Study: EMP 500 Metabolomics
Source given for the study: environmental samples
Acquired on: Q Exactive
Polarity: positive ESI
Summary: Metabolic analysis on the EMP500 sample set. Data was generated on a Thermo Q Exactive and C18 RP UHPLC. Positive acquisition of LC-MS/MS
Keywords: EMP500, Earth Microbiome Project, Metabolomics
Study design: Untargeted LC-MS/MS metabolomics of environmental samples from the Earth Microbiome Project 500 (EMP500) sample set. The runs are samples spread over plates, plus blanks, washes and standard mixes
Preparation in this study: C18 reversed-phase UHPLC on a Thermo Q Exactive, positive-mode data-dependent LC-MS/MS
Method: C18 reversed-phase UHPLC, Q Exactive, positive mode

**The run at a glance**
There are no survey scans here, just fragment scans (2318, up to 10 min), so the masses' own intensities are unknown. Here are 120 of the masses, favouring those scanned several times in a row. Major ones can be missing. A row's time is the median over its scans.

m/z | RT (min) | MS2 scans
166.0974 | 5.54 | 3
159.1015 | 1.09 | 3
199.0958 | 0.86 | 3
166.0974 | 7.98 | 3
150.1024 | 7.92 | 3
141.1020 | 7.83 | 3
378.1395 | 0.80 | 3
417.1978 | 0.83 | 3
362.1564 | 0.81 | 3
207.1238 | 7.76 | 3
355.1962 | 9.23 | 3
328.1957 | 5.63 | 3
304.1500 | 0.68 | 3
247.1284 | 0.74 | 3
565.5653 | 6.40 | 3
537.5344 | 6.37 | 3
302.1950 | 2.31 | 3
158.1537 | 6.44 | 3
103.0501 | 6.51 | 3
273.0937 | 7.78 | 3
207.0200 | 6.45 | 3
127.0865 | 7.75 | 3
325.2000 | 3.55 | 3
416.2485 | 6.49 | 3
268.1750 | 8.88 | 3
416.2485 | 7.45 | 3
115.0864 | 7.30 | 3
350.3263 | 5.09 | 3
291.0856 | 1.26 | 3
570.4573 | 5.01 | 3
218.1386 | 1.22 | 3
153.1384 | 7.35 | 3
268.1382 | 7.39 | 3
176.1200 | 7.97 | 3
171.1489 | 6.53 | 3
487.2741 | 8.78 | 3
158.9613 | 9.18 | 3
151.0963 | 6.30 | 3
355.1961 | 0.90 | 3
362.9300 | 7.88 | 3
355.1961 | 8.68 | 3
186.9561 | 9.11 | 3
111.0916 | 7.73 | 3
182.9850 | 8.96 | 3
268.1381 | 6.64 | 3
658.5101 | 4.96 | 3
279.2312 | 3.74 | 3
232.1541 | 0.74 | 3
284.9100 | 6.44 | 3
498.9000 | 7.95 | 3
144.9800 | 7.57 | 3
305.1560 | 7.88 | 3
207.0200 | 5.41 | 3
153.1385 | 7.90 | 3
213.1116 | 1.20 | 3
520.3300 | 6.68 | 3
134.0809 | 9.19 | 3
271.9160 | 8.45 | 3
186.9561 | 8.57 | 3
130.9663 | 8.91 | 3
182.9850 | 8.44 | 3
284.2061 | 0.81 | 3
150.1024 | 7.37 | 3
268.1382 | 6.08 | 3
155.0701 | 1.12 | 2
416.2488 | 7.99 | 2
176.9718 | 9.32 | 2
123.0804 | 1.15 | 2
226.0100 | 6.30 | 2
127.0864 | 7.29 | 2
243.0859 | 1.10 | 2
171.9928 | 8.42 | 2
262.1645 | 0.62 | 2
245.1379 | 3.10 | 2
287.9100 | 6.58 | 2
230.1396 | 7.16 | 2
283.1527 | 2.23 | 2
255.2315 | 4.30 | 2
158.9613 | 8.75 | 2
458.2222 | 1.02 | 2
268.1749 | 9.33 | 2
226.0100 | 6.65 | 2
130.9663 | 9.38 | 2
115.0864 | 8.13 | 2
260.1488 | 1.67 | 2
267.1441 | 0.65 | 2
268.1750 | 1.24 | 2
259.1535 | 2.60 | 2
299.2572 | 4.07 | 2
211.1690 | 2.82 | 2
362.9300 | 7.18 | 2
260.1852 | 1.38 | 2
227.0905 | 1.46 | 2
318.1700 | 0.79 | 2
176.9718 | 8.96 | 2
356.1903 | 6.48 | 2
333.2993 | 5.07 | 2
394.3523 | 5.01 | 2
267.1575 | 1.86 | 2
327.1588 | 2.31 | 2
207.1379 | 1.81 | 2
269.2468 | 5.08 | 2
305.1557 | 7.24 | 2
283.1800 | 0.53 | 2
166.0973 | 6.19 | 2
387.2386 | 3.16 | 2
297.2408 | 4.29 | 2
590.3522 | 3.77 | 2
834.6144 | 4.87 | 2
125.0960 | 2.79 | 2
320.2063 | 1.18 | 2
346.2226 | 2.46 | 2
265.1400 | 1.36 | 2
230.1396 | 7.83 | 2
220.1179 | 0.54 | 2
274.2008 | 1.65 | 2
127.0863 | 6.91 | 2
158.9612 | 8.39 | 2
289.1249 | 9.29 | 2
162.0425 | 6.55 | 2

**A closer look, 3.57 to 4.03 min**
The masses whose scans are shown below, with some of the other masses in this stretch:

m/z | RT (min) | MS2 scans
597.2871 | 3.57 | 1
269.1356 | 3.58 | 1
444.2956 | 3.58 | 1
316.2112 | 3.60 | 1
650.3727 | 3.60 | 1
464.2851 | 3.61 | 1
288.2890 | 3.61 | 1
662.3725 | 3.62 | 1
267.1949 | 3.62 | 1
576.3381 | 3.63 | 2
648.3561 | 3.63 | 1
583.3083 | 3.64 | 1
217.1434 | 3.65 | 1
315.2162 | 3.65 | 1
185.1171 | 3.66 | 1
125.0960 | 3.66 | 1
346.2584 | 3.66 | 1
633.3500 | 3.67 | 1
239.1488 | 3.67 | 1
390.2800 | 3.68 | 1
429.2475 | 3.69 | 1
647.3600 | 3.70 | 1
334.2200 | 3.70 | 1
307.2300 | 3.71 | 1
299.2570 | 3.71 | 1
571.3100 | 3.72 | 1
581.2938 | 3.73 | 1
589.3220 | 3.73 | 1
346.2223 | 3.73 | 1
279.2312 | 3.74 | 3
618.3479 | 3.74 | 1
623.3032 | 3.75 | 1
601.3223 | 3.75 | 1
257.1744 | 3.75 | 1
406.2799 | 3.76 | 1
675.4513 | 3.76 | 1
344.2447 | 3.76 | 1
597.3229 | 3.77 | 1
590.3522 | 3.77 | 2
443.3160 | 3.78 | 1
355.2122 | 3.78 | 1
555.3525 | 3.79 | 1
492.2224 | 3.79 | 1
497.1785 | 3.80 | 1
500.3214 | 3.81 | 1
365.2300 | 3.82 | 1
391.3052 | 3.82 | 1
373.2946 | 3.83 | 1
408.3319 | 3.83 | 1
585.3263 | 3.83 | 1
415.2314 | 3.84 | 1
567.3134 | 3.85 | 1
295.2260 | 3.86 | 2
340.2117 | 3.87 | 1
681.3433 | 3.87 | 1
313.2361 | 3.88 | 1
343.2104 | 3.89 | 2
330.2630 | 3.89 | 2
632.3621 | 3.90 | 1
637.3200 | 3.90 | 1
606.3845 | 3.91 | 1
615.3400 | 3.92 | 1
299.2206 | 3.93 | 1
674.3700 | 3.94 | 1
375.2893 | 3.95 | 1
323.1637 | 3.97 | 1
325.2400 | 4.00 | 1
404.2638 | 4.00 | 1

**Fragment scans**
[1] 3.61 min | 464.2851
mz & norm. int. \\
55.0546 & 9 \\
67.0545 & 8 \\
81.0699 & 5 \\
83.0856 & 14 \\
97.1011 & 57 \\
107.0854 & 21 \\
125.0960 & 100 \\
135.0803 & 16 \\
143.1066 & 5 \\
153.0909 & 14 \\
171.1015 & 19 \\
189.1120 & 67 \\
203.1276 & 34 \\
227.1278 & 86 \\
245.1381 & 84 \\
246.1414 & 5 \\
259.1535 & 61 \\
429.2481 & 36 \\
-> Ion C22H42NO9+, likely [M+NH4]+ of C22H38O9; structure open.
Chance of each structure for C22H38O9 [M+NH4]+:
COC(=O)CCCCCCCC(=O)OCC(O)COC(=O)CCCCCCCC(=O)O (in silico): 0.05
COC(=O)CCCCCCCC(=O)OC(CO)COC(=O)CCCCCCCC(=O)O (in silico): 0.04
COC(=O)CCCCCCCC(=O)OCC(CO)OC(=O)CCCCCCCC(=O)O (in silico): 0.04
other: 0.87
Annotated peaks:
429.2481 C22H37O8+ (loss of H2O + NH3)
259.1535 C13H23O5+
245.1381 C12H21O5+
227.1278 C12H19O4+
203.1276 C10H19O4+
189.1120 C9H17O4+
171.1015 C9H15O3+
153.0909 C9H13O2+
143.1066 C8H15O2+
135.0803 C9H11O+
125.0960 C8H13O+
107.0854 C8H11+
97.1011 C7H13+
83.0856 C6H11+
81.0699 C6H9+
67.0545 C5H7+
55.0546 C4H7+

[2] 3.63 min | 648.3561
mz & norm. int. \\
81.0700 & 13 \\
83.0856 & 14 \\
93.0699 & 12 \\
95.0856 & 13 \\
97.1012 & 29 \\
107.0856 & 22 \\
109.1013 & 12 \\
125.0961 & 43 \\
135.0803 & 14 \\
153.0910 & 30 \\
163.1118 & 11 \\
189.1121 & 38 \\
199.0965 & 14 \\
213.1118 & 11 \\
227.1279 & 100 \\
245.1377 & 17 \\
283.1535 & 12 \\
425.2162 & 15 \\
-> Tentative formulas, best first: C31H54NO13+ 0.17. Fragments with one fitting formula: 163.1118 C11H15O+, 135.0803 C9H11O+, 125.0961 C8H13O+, 109.1013 C8H13+, 107.0856 C8H11+, 97.1012 C7H13+, 95.0856 C7H11+, 93.0699 C7H9+, 83.0856 C6H11+, 81.0700 C6H9+.

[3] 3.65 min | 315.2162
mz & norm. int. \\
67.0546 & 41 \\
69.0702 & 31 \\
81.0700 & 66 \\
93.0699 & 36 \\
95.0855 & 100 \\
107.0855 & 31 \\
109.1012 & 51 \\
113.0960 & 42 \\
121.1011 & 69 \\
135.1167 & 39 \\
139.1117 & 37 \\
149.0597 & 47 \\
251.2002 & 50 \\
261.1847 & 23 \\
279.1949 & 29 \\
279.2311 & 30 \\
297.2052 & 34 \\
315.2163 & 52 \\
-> Ion formula C17H31O5+; adduct and structure open.
Annotated peaks:
315.2163 C17H31O5+ precursor
297.2052 C17H29O4+ (loss of H2O)
279.1949 C17H27O3+ (loss of 2 H2O)
261.1847 C17H25O2+ (loss of 3 H2O)
251.2002 C16H27O2+ (loss of CH2O2 + H2O)
149.0597 C9H9O2+
139.1117 C9H15O+ (loss of C8H16O4)
135.1167 C10H15+ (loss of C7H16O5)
121.1011 C9H13+ (loss of C8H18O5)
113.0960 C7H13O+
109.1012 C8H13+
107.0855 C8H11+
95.0855 C7H11+
93.0699 C7H9+
81.0700 C6H9+
69.0702 C5H9+
67.0546 C5H7+

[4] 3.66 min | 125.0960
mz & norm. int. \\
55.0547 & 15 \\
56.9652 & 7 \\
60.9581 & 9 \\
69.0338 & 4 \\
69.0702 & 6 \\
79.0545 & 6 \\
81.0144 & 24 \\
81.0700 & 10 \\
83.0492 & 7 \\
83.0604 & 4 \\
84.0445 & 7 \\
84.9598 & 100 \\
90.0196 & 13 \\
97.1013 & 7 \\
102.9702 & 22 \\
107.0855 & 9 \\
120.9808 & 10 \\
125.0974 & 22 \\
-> Ion formula C8H13O+; adduct and structure open. Possibly formed in the source. Some main peaks are unassigned, so the spectrum may be mixed.

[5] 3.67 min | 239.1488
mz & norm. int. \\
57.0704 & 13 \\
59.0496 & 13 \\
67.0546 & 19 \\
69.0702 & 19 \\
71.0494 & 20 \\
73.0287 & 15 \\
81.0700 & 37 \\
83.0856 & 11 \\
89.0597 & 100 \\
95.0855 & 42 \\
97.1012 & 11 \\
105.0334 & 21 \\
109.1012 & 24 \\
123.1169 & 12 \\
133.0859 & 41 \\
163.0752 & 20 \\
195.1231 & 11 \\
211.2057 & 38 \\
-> Ion C10H23O6+, likely [M+H]+ of C10H22O6; structure open.
Chance of each structure for C10H22O6 [M+H]+:
pentaethylene glycol, OCCOCCOCCOCCOCCO: 0.22
other: 0.78
Annotated peaks:
195.1231 C8H19O5+ (loss of C2H4O)
133.0859 C6H13O3+ (loss of C4H10O3)
123.1169 C9H15+
109.1012 C8H13+
105.0334 C7H5O+
97.1012 C7H13+
95.0855 C7H11+
89.0597 C4H9O2+ (loss of C6H14O4)
83.0856 C6H11+
81.0700 C6H9+
73.0287 C3H5O2+
71.0494 C4H7O+
69.0702 C5H9+
67.0546 C5H7+
59.0496 C3H7O+ (loss of C7H16O5)
57.0704 C4H9+ (loss of C6H14O6)

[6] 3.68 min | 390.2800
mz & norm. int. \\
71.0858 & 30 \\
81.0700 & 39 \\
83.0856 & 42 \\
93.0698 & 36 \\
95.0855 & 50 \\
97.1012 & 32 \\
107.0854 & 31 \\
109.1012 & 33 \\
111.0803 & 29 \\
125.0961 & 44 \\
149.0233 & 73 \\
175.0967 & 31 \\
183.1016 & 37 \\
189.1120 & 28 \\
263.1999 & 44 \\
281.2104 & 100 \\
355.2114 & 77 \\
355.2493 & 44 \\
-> Fragments with one fitting formula: 125.0961 C8H13O+, 111.0803 C7H11O+, 109.1012 C8H13+, 107.0854 C8H11+, 97.1012 C7H13+, 95.0855 C7H11+, 93.0698 C7H9+, 83.0856 C6H11+, 81.0700 C6H9+, 71.0858 C5H11+.

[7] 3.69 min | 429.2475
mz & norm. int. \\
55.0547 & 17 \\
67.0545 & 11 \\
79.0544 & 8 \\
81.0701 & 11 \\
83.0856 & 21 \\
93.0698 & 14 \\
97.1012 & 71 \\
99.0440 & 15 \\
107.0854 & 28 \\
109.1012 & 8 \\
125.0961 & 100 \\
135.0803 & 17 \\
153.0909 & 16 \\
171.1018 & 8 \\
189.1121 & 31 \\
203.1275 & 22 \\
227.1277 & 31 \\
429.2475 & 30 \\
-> Elutes with scan 1, and the two masses fit one molecule, C22H38O9, as [M+NH4]+ there and [M+H-H2O]+ here. That would make the ion C22H37O8+.
Annotated peaks:
429.2475 C22H37O8+ precursor
227.1277 C12H19O4+
203.1275 C10H19O4+
189.1121 C9H17O4+
171.1018 C9H15O3+
153.0909 C9H13O2+
135.0803 C9H11O+
125.0961 C8H13O+
109.1012 C8H13+
107.0854 C8H11+
99.0440 C5H7O2+
97.1012 C7H13+
93.0698 C7H9+
83.0856 C6H11+
81.0701 C6H9+
79.0544 C6H7+
67.0545 C5H7+
55.0547 C4H7+

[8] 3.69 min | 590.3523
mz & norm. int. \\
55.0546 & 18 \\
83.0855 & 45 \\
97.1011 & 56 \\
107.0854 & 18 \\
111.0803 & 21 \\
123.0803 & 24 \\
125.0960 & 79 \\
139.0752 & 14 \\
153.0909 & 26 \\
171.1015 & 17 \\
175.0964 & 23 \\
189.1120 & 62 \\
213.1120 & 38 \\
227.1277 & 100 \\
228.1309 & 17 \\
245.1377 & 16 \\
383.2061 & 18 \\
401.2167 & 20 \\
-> Tentative formulas, best first: C29H52NO11+ 0.74. If C29H52NO11+: assigned ions: 401.2167 C20H33O8+, 383.2061 C20H31O7+, 245.1377 C12H21O5+, 227.1277 C12H19O4+, 213.1120 C11H17O4+, 189.1120 C9H17O4+, 175.0964 C8H15O4+, 171.1015 C9H15O3+, 153.0909 C9H13O2+, 139.0752 C8H11O2+, 125.0960 C8H13O+, 123.0803 C8H11O+, 111.0803 C7H11O+, 107.0854 C8H11+, 97.1011 C7H13+, 83.0855 C6H11+, 55.0546 C4H7+.

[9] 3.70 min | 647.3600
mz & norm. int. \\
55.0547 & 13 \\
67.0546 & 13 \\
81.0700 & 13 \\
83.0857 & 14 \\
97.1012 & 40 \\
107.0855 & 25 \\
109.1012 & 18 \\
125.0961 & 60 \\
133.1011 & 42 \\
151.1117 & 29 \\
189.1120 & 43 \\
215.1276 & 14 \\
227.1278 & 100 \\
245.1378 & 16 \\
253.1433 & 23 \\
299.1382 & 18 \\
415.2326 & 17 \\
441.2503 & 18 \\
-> Fragments with one fitting formula: 151.1117 C10H15O+, 133.1011 C10H13+, 125.0961 C8H13O+, 109.1012 C8H13+, 107.0855 C8H11+, 97.1012 C7H13+, 83.0857 C6H11+, 81.0700 C6H9+, 67.0546 C5H7+, 55.0547 C4H7+.

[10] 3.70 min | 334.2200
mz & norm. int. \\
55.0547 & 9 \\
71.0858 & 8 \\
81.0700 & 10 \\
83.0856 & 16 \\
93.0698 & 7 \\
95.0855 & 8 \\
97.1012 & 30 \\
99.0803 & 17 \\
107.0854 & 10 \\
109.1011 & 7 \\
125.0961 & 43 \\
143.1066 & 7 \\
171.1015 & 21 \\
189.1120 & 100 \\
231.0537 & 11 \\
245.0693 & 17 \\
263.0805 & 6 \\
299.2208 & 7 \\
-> Ion C16H32NO6+, likely [M+NH4]+ of C16H28O6; structure open.
Chance of each structure for C16H28O6 [M+NH4]+:
9-(hexanoyloxymethoxy)-9-oxononanoic acid, CCCCCC(=O)OCOC(=O)CCCCCCCC(=O)O: 0.29
other: 0.71
Annotated peaks:
189.1120 C9H17O4+ (loss of C7H15NO2)
171.1015 C9H15O3+ (loss of C7H17NO3)
143.1066 C8H15O2+ (loss of C8H17NO4)
125.0961 C8H13O+
109.1011 C8H13+
107.0854 C8H11+
99.0803 C6H11O+
97.1012 C7H13+
95.0855 C7H11+
93.0698 C7H9+
83.0856 C6H11+
81.0700 C6H9+
71.0858 C5H11+
55.0547 C4H7+

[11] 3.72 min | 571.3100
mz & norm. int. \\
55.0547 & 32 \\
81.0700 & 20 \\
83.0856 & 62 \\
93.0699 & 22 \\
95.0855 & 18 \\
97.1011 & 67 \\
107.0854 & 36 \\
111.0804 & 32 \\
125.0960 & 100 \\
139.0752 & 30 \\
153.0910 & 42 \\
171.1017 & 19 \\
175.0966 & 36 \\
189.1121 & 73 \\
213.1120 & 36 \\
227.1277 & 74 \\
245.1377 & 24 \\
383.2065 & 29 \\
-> Ion C29H47O11+, likely [M+H]+ of C29H46O11; structure open.
Annotated peaks:
383.2065 C20H31O7+ (loss of C9H16O4)
245.1377 C12H21O5+
227.1277 C12H19O4+
213.1120 C11H17O4+
189.1121 C9H17O4+
175.0966 C8H15O4+
171.1017 C9H15O3+
153.0910 C9H13O2+
139.0752 C8H11O2+
125.0960 C8H13O+
111.0804 C7H11O+
107.0854 C8H11+
97.1011 C7H13+
95.0855 C7H11+
93.0699 C7H9+
83.0856 C6H11+
81.0700 C6H9+
55.0547 C4H7+

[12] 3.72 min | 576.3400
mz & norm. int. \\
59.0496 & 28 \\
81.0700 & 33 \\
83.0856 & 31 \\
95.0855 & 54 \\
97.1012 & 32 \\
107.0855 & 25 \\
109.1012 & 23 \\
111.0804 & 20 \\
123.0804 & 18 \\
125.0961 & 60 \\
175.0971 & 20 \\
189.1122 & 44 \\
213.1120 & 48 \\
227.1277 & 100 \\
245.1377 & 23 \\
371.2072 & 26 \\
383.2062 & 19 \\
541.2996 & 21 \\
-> Fragments with one fitting formula: 125.0961 C8H13O+, 123.0804 C8H11O+, 111.0804 C7H11O+, 109.1012 C8H13+, 107.0855 C8H11+, 97.1012 C7H13+, 95.0855 C7H11+, 83.0856 C6H11+, 81.0700 C6H9+, 59.0496 C3H7O+.

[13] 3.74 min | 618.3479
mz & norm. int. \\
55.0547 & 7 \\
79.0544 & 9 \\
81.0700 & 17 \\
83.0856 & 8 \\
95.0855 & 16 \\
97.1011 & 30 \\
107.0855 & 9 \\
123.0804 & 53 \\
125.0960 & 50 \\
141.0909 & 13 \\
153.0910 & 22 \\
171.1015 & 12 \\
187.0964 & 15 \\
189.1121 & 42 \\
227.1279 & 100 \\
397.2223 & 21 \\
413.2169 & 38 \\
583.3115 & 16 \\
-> Ion formula C30H52NO12+; adduct and structure open. This ion alone may not settle the call.
Annotated peaks:
583.3115 C30H47O11+ (loss of H2O + NH3)
413.2169 C21H33O8+
397.2223 C21H33O7+
227.1279 C12H19O4+
189.1121 C9H17O4+
187.0964 C9H15O4+
171.1015 C9H15O3+
153.0910 C9H13O2+
141.0909 C8H13O2+
125.0960 C8H13O+
123.0804 C8H11O+
107.0855 C8H11+
97.1011 C7H13+
95.0855 C7H11+
83.0856 C6H11+
81.0700 C6H9+
79.0544 C6H7+
55.0547 C4H7+

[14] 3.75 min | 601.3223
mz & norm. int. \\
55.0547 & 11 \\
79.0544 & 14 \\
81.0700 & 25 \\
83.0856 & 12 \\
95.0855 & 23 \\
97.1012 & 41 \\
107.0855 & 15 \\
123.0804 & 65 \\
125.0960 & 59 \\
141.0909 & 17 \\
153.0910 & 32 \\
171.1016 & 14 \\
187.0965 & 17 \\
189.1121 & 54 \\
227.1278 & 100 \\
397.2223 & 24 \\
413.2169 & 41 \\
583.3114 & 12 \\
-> Ion C30H49O12+, likely [M+H]+ of C30H48O12; structure open.
Annotated peaks:
583.3114 C30H47O11+ (loss of H2O)
413.2169 C21H33O8+ (loss of C9H16O4)
397.2223 C21H33O7+
227.1278 C12H19O4+
189.1121 C9H17O4+
187.0965 C9H15O4+
171.1016 C9H15O3+
153.0910 C9H13O2+
141.0909 C8H13O2+
125.0960 C8H13O+
123.0804 C8H11O+
107.0855 C8H11+
97.1012 C7H13+
95.0855 C7H11+
83.0856 C6H11+
81.0700 C6H9+
79.0544 C6H7+
55.0547 C4H7+

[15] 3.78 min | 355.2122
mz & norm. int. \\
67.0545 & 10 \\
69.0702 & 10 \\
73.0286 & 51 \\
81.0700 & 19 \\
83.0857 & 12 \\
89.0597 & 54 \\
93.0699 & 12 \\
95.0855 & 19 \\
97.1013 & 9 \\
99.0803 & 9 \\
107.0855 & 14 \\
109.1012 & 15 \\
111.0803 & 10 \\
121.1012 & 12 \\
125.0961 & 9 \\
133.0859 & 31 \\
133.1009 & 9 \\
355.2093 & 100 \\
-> Tentative formulas, best first: C19H31O6+ 0.55. If C19H31O6+: peaks explained: 133.1009 C10H13+, 133.0859 C6H13O3+, 125.0961 C8H13O+, 121.1012 C9H13+, 111.0803 C7H11O+, 109.1012 C8H13+, 107.0855 C8H11+, 99.0803 C6H11O+, 97.1013 C7H13+, 95.0855 C7H11+, 93.0699 C7H9+, 89.0597 C4H9O2+, 83.0857 C6H11+, 81.0700 C6H9+, 73.0286 C3H5O2+, 69.0702 C5H9+, 67.0545 C5H7+.

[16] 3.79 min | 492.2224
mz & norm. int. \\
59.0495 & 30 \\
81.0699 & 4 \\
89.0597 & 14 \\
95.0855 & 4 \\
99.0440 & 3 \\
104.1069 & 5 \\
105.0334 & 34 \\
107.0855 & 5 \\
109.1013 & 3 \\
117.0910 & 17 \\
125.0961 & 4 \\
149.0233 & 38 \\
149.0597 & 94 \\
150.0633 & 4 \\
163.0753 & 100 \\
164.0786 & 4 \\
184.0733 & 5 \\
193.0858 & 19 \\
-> Ion C25H34NO9+, likely [M+NH4]+ of C25H30O9; structure open.
Annotated peaks:
193.0858 C11H13O3+
163.0753 C10H11O2+
149.0597 C9H9O2+
149.0233 C8H5O3+
125.0961 C8H13O+
117.0910 C6H13O2+
107.0855 C8H11+
105.0334 C7H5O+
95.0855 C7H11+
89.0597 C4H9O2+
59.0495 C3H7O+

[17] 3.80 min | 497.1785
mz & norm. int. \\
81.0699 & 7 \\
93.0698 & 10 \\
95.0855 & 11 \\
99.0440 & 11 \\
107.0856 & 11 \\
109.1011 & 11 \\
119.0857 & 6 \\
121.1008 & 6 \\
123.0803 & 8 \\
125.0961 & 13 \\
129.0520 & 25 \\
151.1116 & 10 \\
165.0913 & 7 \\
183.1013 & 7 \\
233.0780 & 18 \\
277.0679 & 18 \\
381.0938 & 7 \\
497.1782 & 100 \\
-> Comes out with scan 16, and the two masses fit one molecule, C25H30O9, as [M+NH4]+ there and [M+Na]+ here. That would make the ion C25H30NaO9+.
Annotated peaks:
497.1782 C25H30NaO9+ precursor
381.0938 C19H18NaO7+ (loss of C6H12O2)
277.0679 C12H14NaO6+
233.0780 C11H14NaO4+
183.1013 C10H15O3+
165.0913 C10H13O2+
151.1116 C10H15O+
129.0520 C4H10NaO3+
125.0961 C8H13O+
123.0803 C8H11O+
121.1008 C9H13+
119.0857 C9H11+
109.1011 C8H13+
107.0856 C8H11+
99.0440 C5H7O2+
95.0855 C7H11+
93.0698 C7H9+
81.0699 C6H9+

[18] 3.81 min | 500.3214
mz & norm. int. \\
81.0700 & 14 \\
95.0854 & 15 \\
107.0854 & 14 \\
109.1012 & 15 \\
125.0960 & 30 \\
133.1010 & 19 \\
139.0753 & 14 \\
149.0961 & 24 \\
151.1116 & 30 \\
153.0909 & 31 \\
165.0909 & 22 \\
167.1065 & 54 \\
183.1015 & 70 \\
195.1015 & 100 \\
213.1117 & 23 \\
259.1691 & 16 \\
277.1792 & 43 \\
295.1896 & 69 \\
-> Ion C26H46NO8+, likely [M+NH4]+ of C26H42O8; structure open. A better scan would help confirm this.
Annotated peaks:
295.1896 C17H27O4+
277.1792 C17H25O3+
259.1691 C17H23O2+
213.1117 C11H17O4+
195.1015 C11H15O3+
183.1015 C10H15O3+
167.1065 C10H15O2+
165.0909 C10H13O2+
153.0909 C9H13O2+
151.1116 C10H15O+
149.0961 C10H13O+
139.0753 C8H11O2+
133.1010 C10H13+
125.0960 C8H13O+
109.1012 C8H13+
107.0854 C8H11+
95.0854 C7H11+
81.0700 C6H9+

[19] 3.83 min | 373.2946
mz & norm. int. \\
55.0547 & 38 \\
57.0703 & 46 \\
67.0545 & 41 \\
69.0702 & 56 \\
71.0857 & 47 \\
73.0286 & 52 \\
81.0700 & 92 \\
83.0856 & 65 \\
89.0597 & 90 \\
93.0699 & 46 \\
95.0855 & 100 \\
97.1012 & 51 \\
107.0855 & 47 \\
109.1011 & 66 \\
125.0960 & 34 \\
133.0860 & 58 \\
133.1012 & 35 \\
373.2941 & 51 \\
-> Ion formula C21H41O5+; adduct and structure open.
Annotated peaks:
373.2941 C21H41O5+ precursor
133.1012 C10H13+
125.0960 C8H13O+
109.1011 C8H13+
107.0855 C8H11+
97.1012 C7H13+
95.0855 C7H11+
93.0699 C7H9+
83.0856 C6H11+
81.0700 C6H9+
73.0286 C3H5O2+
71.0857 C5H11+
69.0702 C5H9+
67.0545 C5H7+
57.0703 C4H9+
55.0547 C4H7+

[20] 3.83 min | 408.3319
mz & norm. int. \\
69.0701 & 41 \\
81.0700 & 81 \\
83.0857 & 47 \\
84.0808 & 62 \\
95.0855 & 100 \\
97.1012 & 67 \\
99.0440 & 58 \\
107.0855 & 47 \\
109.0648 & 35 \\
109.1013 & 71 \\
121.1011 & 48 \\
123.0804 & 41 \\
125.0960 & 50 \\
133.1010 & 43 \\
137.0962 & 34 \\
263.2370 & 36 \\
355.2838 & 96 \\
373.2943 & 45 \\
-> Ion formula C21H46NO6+; adduct and structure open.
Annotated peaks:
373.2943 C21H41O5+ (loss of H2O + NH3)
355.2838 C21H39O4+ (loss of 2 H2O + NH3)
263.2370 C18H31O+
137.0962 C9H13O+
133.1010 C10H13+
125.0960 C8H13O+
123.0804 C8H11O+
121.1011 C9H13+
109.1013 C8H13+
109.0648 C7H9O+
107.0855 C8H11+
99.0440 C5H7O2+
97.1012 C7H13+
95.0855 C7H11+
83.0857 C6H11+
81.0700 C6H9+
69.0701 C5H9+

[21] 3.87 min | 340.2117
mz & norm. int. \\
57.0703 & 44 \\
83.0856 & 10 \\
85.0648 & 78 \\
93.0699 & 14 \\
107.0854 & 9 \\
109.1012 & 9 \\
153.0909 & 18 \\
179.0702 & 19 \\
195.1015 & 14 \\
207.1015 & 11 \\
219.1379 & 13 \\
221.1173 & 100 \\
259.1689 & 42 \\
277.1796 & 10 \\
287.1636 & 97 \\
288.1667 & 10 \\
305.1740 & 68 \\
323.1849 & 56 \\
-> Ion C18H30NO5+, likely [M+NH4]+ of C18H26O5; structure open.
Annotated peaks:
323.1849 C18H27O5+ (loss of NH3)
305.1740 C18H25O4+ (loss of H2O + NH3)
287.1636 C18H23O3+ (loss of 2 H2O + NH3)
277.1796 C17H25O3+ (loss of CH5NO2)
259.1689 C17H23O2+
221.1173 C13H17O3+ (loss of C5H13NO2)
219.1379 C14H19O2+ (loss of C4H11NO3)
207.1015 C12H15O3+ (loss of C6H15NO2)
195.1015 C11H15O3+ (loss of C7H15NO2)
179.0702 C10H11O3+ (loss of C8H19NO2)
153.0909 C9H13O2+ (loss of C9H17NO3)
109.1012 C8H13+
107.0854 C8H11+
93.0699 C7H9+
85.0648 C5H9O+
83.0856 C6H11+
57.0703 C4H9+

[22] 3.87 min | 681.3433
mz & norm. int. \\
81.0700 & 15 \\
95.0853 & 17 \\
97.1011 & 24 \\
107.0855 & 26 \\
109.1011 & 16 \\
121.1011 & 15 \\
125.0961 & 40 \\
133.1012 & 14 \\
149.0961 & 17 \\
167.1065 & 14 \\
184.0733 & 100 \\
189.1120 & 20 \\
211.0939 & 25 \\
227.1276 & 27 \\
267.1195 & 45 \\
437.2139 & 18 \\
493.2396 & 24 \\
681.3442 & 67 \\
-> Fragments with one fitting formula: 149.0961 C10H13O+, 133.1012 C10H13+, 125.0961 C8H13O+, 121.1011 C9H13+, 109.1011 C8H13+, 107.0855 C8H11+, 97.1011 C7H13+, 95.0853 C7H11+, 81.0700 C6H9+.

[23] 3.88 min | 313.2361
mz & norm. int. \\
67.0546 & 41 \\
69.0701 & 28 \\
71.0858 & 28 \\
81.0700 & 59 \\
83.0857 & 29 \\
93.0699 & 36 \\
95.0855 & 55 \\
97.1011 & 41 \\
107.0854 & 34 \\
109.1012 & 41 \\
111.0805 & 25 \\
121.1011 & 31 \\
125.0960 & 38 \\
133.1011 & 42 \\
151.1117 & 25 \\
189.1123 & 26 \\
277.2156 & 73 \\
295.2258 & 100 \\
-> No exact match. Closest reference: FA 18:2;O ([M+H]+ 297.2424), shifted by +15.9949 (+O). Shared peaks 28, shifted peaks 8. Formula C18H32O4, [M+H]+. Reads as an extra oxygen (hydroxylated or oxidized form). The formula is firmer than the structure.
Annotated peaks:
295.2258 C18H31O3+ (loss of H2O)
277.2156 C18H29O2+ (loss of 2 H2O)
189.1123 C9H17O4+ (loss of C9H16)
151.1117 C10H15O+ (loss of C8H18O3)
133.1011 C10H13+
125.0960 C8H13O+ (loss of C10H20O3)
121.1011 C9H13+ (loss of C9H20O4)
111.0805 C7H11O+
109.1012 C8H13+
107.0854 C8H11+
97.1011 C7H13+
95.0855 C7H11+
93.0699 C7H9+
83.0857 C6H11+
81.0700 C6H9+
71.0858 C5H11+
69.0701 C5H9+
67.0546 C5H7+

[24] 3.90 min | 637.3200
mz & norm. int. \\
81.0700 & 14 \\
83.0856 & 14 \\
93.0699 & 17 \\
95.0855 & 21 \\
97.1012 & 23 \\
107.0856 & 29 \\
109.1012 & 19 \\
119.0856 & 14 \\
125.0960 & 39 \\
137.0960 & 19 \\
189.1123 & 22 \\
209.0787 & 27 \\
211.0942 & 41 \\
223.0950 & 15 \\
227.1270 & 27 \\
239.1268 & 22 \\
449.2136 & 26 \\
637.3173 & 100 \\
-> Fragments with one fitting formula: 137.0960 C9H13O+, 125.0960 C8H13O+, 119.0856 C9H11+, 109.1012 C8H13+, 107.0856 C8H11+, 97.1012 C7H13+, 95.0855 C7H11+, 93.0699 C7H9+, 83.0856 C6H11+, 81.0700 C6H9+.

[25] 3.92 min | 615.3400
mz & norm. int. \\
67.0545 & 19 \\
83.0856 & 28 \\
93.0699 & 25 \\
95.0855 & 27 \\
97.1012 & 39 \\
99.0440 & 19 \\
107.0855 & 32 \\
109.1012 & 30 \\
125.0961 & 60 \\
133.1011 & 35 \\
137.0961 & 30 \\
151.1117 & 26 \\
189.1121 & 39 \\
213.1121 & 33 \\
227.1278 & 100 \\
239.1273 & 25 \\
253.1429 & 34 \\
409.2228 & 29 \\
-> Fragments with one fitting formula: 151.1117 C10H15O+, 137.0961 C9H13O+, 133.1011 C10H13+, 125.0961 C8H13O+, 109.1012 C8H13+, 107.0855 C8H11+, 99.0440 C5H7O2+, 97.1012 C7H13+, 95.0855 C7H11+, 93.0699 C7H9+, 83.0856 C6H11+, 67.0545 C5H7+.

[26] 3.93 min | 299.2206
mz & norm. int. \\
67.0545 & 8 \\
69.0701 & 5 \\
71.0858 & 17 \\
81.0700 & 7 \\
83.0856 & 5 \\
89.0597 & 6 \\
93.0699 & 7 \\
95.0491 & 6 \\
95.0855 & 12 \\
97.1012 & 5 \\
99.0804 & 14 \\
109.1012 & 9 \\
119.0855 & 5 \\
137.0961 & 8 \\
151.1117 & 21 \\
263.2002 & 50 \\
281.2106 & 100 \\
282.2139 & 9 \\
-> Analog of FA 18:2;O; mass difference +1.9793, +O -CH2. 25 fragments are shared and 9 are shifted. Formula C17H30O4, [M+H]+. The link is tentative.
Annotated peaks:
281.2106 C17H29O3+ (loss of H2O)
263.2002 C17H27O2+ (loss of 2 H2O)
151.1117 C10H15O+ (loss of C7H16O3)
137.0961 C9H13O+ (loss of C8H18O3)
119.0855 C9H11+
109.1012 C8H13+ (loss of C9H18O4)
99.0804 C6H11O+
97.1012 C7H13+
95.0855 C7H11+
95.0491 C6H7O+
93.0699 C7H9+
83.0856 C6H11+
81.0700 C6H9+
71.0858 C5H11+
69.0701 C5H9+
67.0545 C5H7+

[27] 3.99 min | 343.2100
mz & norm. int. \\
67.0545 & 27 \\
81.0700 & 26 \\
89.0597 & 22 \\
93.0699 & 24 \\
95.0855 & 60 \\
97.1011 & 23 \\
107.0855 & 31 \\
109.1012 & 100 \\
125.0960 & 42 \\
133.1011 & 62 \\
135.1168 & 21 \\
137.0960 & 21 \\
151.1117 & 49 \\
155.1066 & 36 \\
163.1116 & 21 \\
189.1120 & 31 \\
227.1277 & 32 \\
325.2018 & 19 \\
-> Ion C18H31O6+, likely [M+H]+ of C18H30O6; structure open.
Annotated peaks:
325.2018 C18H29O5+ (loss of H2O)
227.1277 C12H19O4+ (loss of C6H12O2)
189.1120 C9H17O4+ (loss of C9H14O2)
163.1116 C11H15O+ (loss of C7H16O5)
155.1066 C9H15O2+ (loss of C9H16O4)
151.1117 C10H15O+ (loss of C8H16O5)
137.0960 C9H13O+
135.1168 C10H15+
133.1011 C10H13+
125.0960 C8H13O+
109.1012 C8H13+
107.0855 C8H11+
97.1011 C7H13+
95.0855 C7H11+
93.0699 C7H9+
89.0597 C4H9O2+
81.0700 C6H9+
67.0545 C5H7+

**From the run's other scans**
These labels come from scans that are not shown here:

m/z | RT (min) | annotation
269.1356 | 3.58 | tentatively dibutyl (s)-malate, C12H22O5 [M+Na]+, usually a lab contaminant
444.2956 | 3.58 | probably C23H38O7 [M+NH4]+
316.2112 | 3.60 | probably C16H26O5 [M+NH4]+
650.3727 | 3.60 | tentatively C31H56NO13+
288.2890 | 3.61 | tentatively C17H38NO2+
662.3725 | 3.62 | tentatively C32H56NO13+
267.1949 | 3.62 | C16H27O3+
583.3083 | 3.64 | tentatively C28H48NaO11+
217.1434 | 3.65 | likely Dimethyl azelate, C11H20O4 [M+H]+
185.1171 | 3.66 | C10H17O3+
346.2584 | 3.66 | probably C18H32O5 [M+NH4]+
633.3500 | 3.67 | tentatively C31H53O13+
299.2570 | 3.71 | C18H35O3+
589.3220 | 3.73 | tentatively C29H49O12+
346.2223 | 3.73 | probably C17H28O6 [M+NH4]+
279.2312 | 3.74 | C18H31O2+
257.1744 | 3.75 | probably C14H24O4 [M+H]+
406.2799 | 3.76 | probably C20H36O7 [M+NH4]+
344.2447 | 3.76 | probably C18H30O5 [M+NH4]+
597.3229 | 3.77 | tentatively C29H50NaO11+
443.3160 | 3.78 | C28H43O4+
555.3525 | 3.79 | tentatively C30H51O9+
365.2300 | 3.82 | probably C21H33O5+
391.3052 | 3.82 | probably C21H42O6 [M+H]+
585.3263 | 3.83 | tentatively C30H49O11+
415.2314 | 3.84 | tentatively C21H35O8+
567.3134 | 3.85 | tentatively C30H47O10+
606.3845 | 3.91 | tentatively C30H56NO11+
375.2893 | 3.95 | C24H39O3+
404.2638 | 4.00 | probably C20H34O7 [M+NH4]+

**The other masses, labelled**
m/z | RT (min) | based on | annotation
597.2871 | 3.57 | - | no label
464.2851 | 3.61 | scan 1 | probably C22H38O9 [M+NH4]+
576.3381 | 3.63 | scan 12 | no label
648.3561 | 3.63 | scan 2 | no label
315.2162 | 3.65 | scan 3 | C17H31O5+
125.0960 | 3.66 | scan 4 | probably C8H13O+ (the spectrum may be mixed)
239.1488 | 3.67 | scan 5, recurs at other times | probably C10H22O6 [M+H]+ (perhaps background, or a peak's tail)
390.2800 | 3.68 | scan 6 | no label
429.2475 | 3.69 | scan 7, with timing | probably [M+H-H2O]+ of the molecule that gives 464.2851 (C22H38O9)
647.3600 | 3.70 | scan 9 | no label
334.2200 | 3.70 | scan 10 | probably C16H28O6 [M+NH4]+
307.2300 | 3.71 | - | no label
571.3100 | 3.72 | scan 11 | probably C29H46O11 [M+H]+
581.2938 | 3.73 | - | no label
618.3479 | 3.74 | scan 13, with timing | probably [M+NH4]+ of the molecule that gives 601.3223 (C30H48O12)
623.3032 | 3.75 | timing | probably [M+Na]+ of the molecule that gives 601.3223 (C30H48O12)
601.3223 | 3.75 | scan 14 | probably C30H48O12 [M+H]+
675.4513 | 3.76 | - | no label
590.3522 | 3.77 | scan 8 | no label
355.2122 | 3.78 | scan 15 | no label
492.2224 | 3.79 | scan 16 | probably C25H30O9 [M+NH4]+
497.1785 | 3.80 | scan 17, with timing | probably [M+Na]+ of the molecule that gives 492.2224 (C25H30O9)
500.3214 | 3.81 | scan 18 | probably C26H42O8 [M+NH4]+
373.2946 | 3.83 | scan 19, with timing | probably [M+H-H2O]+ of the molecule that gives 391.3052 (C21H42O6)
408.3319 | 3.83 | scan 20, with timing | probably [M+NH4]+ of the molecule that gives 391.3052 (C21H42O6)
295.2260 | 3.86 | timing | probably [M+H-H2O]+ of the molecule that gives 313.2361 (C18H32O4)
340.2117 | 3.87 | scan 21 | probably C18H26O5 [M+NH4]+
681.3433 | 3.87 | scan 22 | no label
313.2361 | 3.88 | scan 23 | probably C18H32O4 [M+H]+
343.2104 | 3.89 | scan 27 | probably C18H30O6 [M+H]+
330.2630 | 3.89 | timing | probably [M+NH4]+ of the molecule that gives 313.2361 (C18H32O4)
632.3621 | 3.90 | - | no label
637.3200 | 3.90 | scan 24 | no label
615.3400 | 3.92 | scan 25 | no label
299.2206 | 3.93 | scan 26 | probably C17H30O4 [M+H]+
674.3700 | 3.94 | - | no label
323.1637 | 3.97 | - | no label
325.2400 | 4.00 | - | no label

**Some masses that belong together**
- At 3.61 min, 2 masses probably come from one molecule, C22H38O9: 464.2851 [M+NH4]+ and 429.2475 [M+H-H2O]+.
- At 3.75 min, 3 masses probably come from one molecule, C30H48O12: 601.3223 [M+H]+, 623.3032 [M+Na]+ and 618.3479 [M+NH4]+.
- At 3.79 min, 2 masses probably come from one molecule, C25H30O9: 492.2224 [M+NH4]+ and 497.1785 [M+Na]+.
- At 3.82 min, 3 masses probably come from one molecule, C21H42O6: 391.3052 [M+H]+, 408.3319 [M+NH4]+ and 373.2946 [M+H-H2O]+.
- At 3.88 min, 3 masses probably come from one molecule, C18H32O4: 313.2361 [M+H]+, 330.2630 [M+NH4]+ and 295.2260 [M+H-H2O]+.